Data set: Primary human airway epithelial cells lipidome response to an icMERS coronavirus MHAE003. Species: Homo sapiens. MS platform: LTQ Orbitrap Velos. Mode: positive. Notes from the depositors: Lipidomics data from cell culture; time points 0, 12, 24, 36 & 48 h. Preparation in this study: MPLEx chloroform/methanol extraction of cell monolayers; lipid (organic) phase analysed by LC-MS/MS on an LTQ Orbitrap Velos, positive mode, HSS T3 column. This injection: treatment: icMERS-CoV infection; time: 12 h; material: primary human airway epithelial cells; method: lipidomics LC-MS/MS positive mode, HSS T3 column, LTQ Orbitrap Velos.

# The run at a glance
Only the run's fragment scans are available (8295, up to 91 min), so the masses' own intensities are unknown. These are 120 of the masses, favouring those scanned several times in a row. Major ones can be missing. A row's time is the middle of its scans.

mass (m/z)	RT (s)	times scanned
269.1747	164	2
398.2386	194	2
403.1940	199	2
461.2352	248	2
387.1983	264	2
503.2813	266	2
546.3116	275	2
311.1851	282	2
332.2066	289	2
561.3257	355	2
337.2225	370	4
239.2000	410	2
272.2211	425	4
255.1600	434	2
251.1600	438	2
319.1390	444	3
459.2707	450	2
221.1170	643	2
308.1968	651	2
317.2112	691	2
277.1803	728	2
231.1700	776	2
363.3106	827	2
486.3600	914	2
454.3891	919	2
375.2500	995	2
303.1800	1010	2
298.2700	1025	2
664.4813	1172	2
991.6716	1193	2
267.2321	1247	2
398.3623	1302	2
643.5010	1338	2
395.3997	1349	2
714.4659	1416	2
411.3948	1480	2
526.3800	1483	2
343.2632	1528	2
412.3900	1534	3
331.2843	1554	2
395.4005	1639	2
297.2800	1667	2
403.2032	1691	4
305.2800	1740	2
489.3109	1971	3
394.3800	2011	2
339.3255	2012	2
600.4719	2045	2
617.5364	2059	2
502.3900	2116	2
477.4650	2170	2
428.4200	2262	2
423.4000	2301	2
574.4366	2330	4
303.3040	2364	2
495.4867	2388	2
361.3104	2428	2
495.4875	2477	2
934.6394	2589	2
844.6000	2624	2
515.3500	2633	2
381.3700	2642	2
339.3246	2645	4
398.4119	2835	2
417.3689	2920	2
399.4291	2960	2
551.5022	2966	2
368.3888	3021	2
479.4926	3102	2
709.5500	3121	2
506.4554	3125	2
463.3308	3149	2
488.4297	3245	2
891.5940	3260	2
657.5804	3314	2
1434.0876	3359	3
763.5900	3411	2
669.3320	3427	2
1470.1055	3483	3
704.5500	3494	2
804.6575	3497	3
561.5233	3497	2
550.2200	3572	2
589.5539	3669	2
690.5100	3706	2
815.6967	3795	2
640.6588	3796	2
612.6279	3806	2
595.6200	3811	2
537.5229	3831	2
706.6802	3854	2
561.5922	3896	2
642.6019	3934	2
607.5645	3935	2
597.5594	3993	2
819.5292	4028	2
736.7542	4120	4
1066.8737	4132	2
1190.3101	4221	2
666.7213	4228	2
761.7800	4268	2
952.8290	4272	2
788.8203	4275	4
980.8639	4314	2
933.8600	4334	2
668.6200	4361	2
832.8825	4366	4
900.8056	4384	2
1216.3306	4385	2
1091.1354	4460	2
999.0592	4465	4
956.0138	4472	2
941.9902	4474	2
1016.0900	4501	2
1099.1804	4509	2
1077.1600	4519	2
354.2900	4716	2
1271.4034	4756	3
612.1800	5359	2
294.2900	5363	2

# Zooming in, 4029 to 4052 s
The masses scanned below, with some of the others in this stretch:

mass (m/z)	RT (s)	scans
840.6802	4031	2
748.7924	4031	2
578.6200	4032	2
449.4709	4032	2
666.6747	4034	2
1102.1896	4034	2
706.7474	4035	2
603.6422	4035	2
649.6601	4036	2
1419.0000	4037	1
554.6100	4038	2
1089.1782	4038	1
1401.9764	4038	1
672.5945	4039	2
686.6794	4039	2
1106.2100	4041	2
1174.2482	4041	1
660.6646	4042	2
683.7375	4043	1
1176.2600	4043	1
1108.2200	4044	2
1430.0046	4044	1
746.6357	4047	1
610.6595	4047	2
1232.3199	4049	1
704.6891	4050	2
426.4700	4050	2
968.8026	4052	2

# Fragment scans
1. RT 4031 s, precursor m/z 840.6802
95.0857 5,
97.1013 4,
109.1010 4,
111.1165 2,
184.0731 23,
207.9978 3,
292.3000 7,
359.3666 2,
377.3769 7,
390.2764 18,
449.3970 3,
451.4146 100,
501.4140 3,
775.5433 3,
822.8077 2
Tentatively the lipid PE O-44:3 (C49H94NO7P, [M+H]+). Estimated probability 0.56.
Peak formulas, by exact mass: 451.4146 = C29H55O3+; 390.2764 = C20H41NO4P+; 377.3769 = C26H49O+; 292.3000 = C20H38N+; 184.0731 = C5H15NO4P+; 97.1013 = C7H13+; 95.0857 = C7H11+

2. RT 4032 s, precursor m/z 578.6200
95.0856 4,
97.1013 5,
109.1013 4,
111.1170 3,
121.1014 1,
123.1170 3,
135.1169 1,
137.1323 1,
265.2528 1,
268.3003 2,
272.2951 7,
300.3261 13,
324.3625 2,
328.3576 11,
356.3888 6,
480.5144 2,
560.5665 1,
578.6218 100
By mass alone: 137.1323 C10H17+, 135.1169 C10H15+, 123.1170 C9H15+, 121.1014 C9H13+, 111.1170 C8H15+, 109.1013 C8H13+, 97.1013 C7H13+, 95.0856 C7H11+. Tentative formulas, best first: C39H80NO+ 0.15.

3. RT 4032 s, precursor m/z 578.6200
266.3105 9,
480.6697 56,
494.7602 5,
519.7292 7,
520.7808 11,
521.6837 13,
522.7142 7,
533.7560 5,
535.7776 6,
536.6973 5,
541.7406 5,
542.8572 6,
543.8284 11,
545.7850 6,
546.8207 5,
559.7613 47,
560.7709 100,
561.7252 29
Reads as inorganic or metal-containing ion. Estimated probability 0.65.

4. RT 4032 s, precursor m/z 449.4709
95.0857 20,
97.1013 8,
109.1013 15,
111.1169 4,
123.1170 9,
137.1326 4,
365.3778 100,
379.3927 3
Tentative composition C31H61O+. Estimated probability 0.86.
Peak formulas, by exact mass: 365.3778 = C25H49O+; 137.1326 = C10H17+; 123.1170 = C9H15+; 111.1169 = C8H15+; 109.1013 = C8H13+; 97.1013 = C7H13+; 95.0857 = C7H11+

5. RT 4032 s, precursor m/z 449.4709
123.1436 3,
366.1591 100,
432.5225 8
Tentative composition C31H61O+. A better scan would help confirm this. Much of the strong signal is not assigned to this ion.

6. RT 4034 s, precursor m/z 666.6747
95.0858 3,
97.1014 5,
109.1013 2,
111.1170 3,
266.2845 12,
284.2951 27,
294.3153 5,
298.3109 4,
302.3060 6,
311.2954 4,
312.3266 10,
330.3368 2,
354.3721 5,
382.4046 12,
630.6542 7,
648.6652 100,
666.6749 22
C43H88NO3+; most likely C43H87NO3 as [M+H]+. No structure assigned. Estimated probability 0.97. Likely class: Sphingolipids.
Peak formulas, by exact mass: 666.6749 = C43H88NO3+ (precursor); 648.6652 = C43H86NO2+; 630.6542 = C43H84NO+; 382.4046 = C25H52NO+; 354.3721 = C23H48NO+; 312.3266 = C20H42NO+; 302.3060 = C18H40NO2+; 294.3153 = C20H40N+; 284.2951 = C18H38NO+; 266.2845 = C18H36N+; 97.1014 = C7H13+

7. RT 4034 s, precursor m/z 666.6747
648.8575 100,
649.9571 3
Composition C43H88NO3+; not identified further. A better scan would help confirm this. Much of the strong signal is not assigned to this ion.

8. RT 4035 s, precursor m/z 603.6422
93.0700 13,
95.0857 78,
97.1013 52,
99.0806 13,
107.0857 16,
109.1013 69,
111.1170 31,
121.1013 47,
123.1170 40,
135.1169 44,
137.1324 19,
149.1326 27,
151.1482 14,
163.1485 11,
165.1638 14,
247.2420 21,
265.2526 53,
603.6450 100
Tentative formulas, best first: C42H83O+ 0.76. Top candidate: [M+H]+ of C42H82O. Under C42H83O+: assigned ions: 265.2526 C18H33O+, 247.2420 C18H31+, 165.1638 C12H21+, 163.1485 C12H19+, 151.1482 C11H19+, 149.1326 C11H17+, 137.1324 C10H17+, 135.1169 C10H15+, 123.1170 C9H15+, 121.1013 C9H13+, 111.1170 C8H15+, 109.1013 C8H13+, 107.0857 C8H11+, 99.0806 C6H11O+, 97.1013 C7H13+, 95.0857 C7H11+, 93.0700 C7H9+.

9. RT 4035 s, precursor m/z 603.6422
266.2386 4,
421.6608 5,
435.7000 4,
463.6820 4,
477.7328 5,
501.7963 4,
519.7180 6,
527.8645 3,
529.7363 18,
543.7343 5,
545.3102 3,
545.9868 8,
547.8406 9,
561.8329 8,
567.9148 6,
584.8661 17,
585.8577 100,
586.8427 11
Reads as inorganic or metal-containing ion. Estimated probability 0.65.

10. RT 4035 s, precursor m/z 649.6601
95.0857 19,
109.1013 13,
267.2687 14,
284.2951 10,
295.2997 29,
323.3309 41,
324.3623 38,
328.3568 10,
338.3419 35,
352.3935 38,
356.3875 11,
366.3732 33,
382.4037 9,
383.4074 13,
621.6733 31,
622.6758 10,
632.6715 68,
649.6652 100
Tentative composition C42H85N2O2+. Estimated probability 0.83.
Peak formulas, by exact mass: 649.6652 = C42H85N2O2+ (precursor); 382.4037 = C25H52NO+; 366.3732 = C24H48NO+; 356.3875 = C23H50NO+; 352.3935 = C24H50N+; 338.3419 = C22H44NO+; 328.3568 = C21H46NO+; 324.3623 = C22H46N+; 323.3309 = C22H43O+; 295.2997 = C20H39O+; 284.2951 = C18H38NO+; 267.2687 = C18H35O+; 109.1013 = C8H13+; 95.0857 = C7H11+

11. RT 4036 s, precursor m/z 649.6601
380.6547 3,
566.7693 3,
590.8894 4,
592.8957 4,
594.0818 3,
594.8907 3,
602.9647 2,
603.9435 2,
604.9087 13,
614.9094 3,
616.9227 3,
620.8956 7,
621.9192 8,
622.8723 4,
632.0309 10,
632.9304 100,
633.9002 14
Reads as inorganic or metal-containing ion. Estimated probability 0.65.

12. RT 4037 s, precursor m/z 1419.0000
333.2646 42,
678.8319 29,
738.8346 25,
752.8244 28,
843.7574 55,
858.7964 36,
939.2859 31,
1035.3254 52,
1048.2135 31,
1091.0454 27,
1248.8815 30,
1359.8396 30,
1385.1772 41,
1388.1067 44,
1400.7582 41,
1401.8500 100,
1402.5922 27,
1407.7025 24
Tentative composition C77H146NO17P2+. A better scan would help confirm this. Much of the strong signal is not assigned to this ion.

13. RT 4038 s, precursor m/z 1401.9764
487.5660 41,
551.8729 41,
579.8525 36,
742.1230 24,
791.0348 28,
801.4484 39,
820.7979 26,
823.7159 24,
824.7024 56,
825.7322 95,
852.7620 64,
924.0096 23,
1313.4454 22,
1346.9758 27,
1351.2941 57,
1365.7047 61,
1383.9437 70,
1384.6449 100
Tentative composition C77H143O17P2+. Another ion of the same compound would help confirm this. Much of the strong signal is not assigned to this ion.

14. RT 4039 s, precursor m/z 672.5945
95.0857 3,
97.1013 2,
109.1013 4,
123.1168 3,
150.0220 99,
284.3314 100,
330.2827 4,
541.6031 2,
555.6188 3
Tentative formulas, best first: C40H82NO4S+ 0.23.

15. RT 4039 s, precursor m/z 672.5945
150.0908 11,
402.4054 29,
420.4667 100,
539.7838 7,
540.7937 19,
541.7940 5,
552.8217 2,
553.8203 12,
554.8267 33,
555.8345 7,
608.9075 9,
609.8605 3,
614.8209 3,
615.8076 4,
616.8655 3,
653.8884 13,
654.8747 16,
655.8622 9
Reads as inorganic or metal-containing ion. Estimated probability 0.65.

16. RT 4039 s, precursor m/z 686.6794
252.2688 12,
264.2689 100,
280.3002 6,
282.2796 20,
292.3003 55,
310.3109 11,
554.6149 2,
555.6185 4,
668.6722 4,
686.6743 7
Lipid: Cer 46:2;O2 (C46H89NO3, [M+H-H2O]+).
Peak formulas, by exact mass: 686.6743 = C46H88NO2+ (precursor); 310.3109 = C20H40NO+; 292.3003 = C20H38N+; 282.2796 = C18H36NO+; 280.3002 = C19H38N+; 264.2689 = C18H34N+; 252.2688 = C17H34N+

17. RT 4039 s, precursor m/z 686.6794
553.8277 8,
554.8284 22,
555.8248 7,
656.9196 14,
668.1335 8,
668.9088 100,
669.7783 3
Composition C46H88NO2+; not identified further. A better scan would help confirm this. Much of the strong signal is not assigned to this ion.

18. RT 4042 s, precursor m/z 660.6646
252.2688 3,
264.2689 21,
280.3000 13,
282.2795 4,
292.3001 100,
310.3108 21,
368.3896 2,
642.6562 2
Composition C44H86NO2+; not identified further. Estimated probability 1.00. Likely class: Sphingolipids.
Peak formulas, by exact mass: 310.3108 = C20H40NO+; 292.3001 = C20H38N+; 282.2795 = C18H36NO+; 280.3000 = C19H38N+; 264.2689 = C18H34N+

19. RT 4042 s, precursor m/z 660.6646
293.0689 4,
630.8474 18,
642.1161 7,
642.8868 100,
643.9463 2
Composition C44H86NO2+; not identified further. A better scan would help confirm this. Much of the strong signal is not assigned to this ion.

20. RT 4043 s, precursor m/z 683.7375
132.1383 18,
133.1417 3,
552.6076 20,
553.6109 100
Reads as inorganic or metal-containing ion. A better scan would help confirm this. Estimated probability 0.78.

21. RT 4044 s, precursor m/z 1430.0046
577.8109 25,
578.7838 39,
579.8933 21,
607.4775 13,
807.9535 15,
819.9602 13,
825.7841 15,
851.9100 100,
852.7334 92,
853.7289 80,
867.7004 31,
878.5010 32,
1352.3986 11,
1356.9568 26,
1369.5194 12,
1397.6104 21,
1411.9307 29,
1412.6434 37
Tentative composition C79H147O17P2+. Another ion of the same compound would help confirm this. Much of the strong signal is not assigned to this ion.

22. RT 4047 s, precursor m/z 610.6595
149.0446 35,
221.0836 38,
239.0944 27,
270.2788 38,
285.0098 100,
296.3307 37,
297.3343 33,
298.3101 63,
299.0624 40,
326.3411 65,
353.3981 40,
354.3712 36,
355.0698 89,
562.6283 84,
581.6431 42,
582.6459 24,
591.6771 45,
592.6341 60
Not annotated.

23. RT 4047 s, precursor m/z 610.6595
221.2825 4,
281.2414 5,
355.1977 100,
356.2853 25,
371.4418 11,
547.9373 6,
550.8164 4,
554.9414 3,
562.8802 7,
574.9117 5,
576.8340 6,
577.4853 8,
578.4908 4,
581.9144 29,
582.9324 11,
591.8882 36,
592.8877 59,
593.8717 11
Reads as inorganic or metal-containing ion. Estimated probability 0.65.

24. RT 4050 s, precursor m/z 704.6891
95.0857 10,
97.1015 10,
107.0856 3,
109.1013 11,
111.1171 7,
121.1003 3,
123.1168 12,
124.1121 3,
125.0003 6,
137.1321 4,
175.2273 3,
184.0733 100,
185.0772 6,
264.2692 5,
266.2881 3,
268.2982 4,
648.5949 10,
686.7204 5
By mass alone: 123.1168 C9H15+, 111.1171 C8H15+, 109.1013 C8H13+, 97.1015 C7H13+, 95.0857 C7H11+.

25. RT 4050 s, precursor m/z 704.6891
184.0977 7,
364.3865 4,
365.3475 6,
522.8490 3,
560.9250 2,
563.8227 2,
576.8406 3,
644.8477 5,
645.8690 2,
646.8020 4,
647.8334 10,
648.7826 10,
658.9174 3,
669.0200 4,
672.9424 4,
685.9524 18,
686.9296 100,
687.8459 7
Tentative composition C46H90NO3+. Another ion of the same compound would help confirm this.

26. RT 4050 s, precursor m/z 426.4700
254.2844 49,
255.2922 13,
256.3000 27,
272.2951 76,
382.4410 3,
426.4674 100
Composition C28H60NO+; not identified further. Estimated probability 0.99.
Peak formulas, by exact mass: 426.4674 = C28H60NO+ (precursor); 272.2951 = C17H38NO+; 256.3000 = C17H38N+; 254.2844 = C17H36N+

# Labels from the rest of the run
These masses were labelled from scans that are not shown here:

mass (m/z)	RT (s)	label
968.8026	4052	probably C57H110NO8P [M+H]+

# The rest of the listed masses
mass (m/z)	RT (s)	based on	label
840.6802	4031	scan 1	tentatively PE O-44:3, C49H94NO7P [M+H]+
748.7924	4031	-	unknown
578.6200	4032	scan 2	unknown
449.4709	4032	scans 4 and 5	tentatively C31H61O+
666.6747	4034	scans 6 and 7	probably C43H87NO3 [M+H]+
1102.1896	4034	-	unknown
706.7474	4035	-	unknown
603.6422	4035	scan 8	unknown
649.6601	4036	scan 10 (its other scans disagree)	tentatively C42H85N2O2+
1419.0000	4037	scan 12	tentatively C77H146NO17P2+ (the spectrum may be mixed)
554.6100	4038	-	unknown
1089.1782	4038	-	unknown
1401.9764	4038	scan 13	tentatively C77H143O17P2+ (the spectrum may be mixed)
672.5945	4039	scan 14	unknown
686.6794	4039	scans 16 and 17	Cer 46:2;O2, C46H89NO3 [M+H-H2O]+
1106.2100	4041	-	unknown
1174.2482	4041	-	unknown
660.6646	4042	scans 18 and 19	C44H86NO2+
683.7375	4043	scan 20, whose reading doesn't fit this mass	unknown
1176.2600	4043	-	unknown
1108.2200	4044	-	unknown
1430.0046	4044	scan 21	tentatively C79H147O17P2+ (the spectrum may be mixed)
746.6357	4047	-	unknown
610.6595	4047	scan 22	unknown
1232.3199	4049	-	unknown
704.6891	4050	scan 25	tentatively C46H90NO3+
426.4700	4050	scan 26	C28H60NO+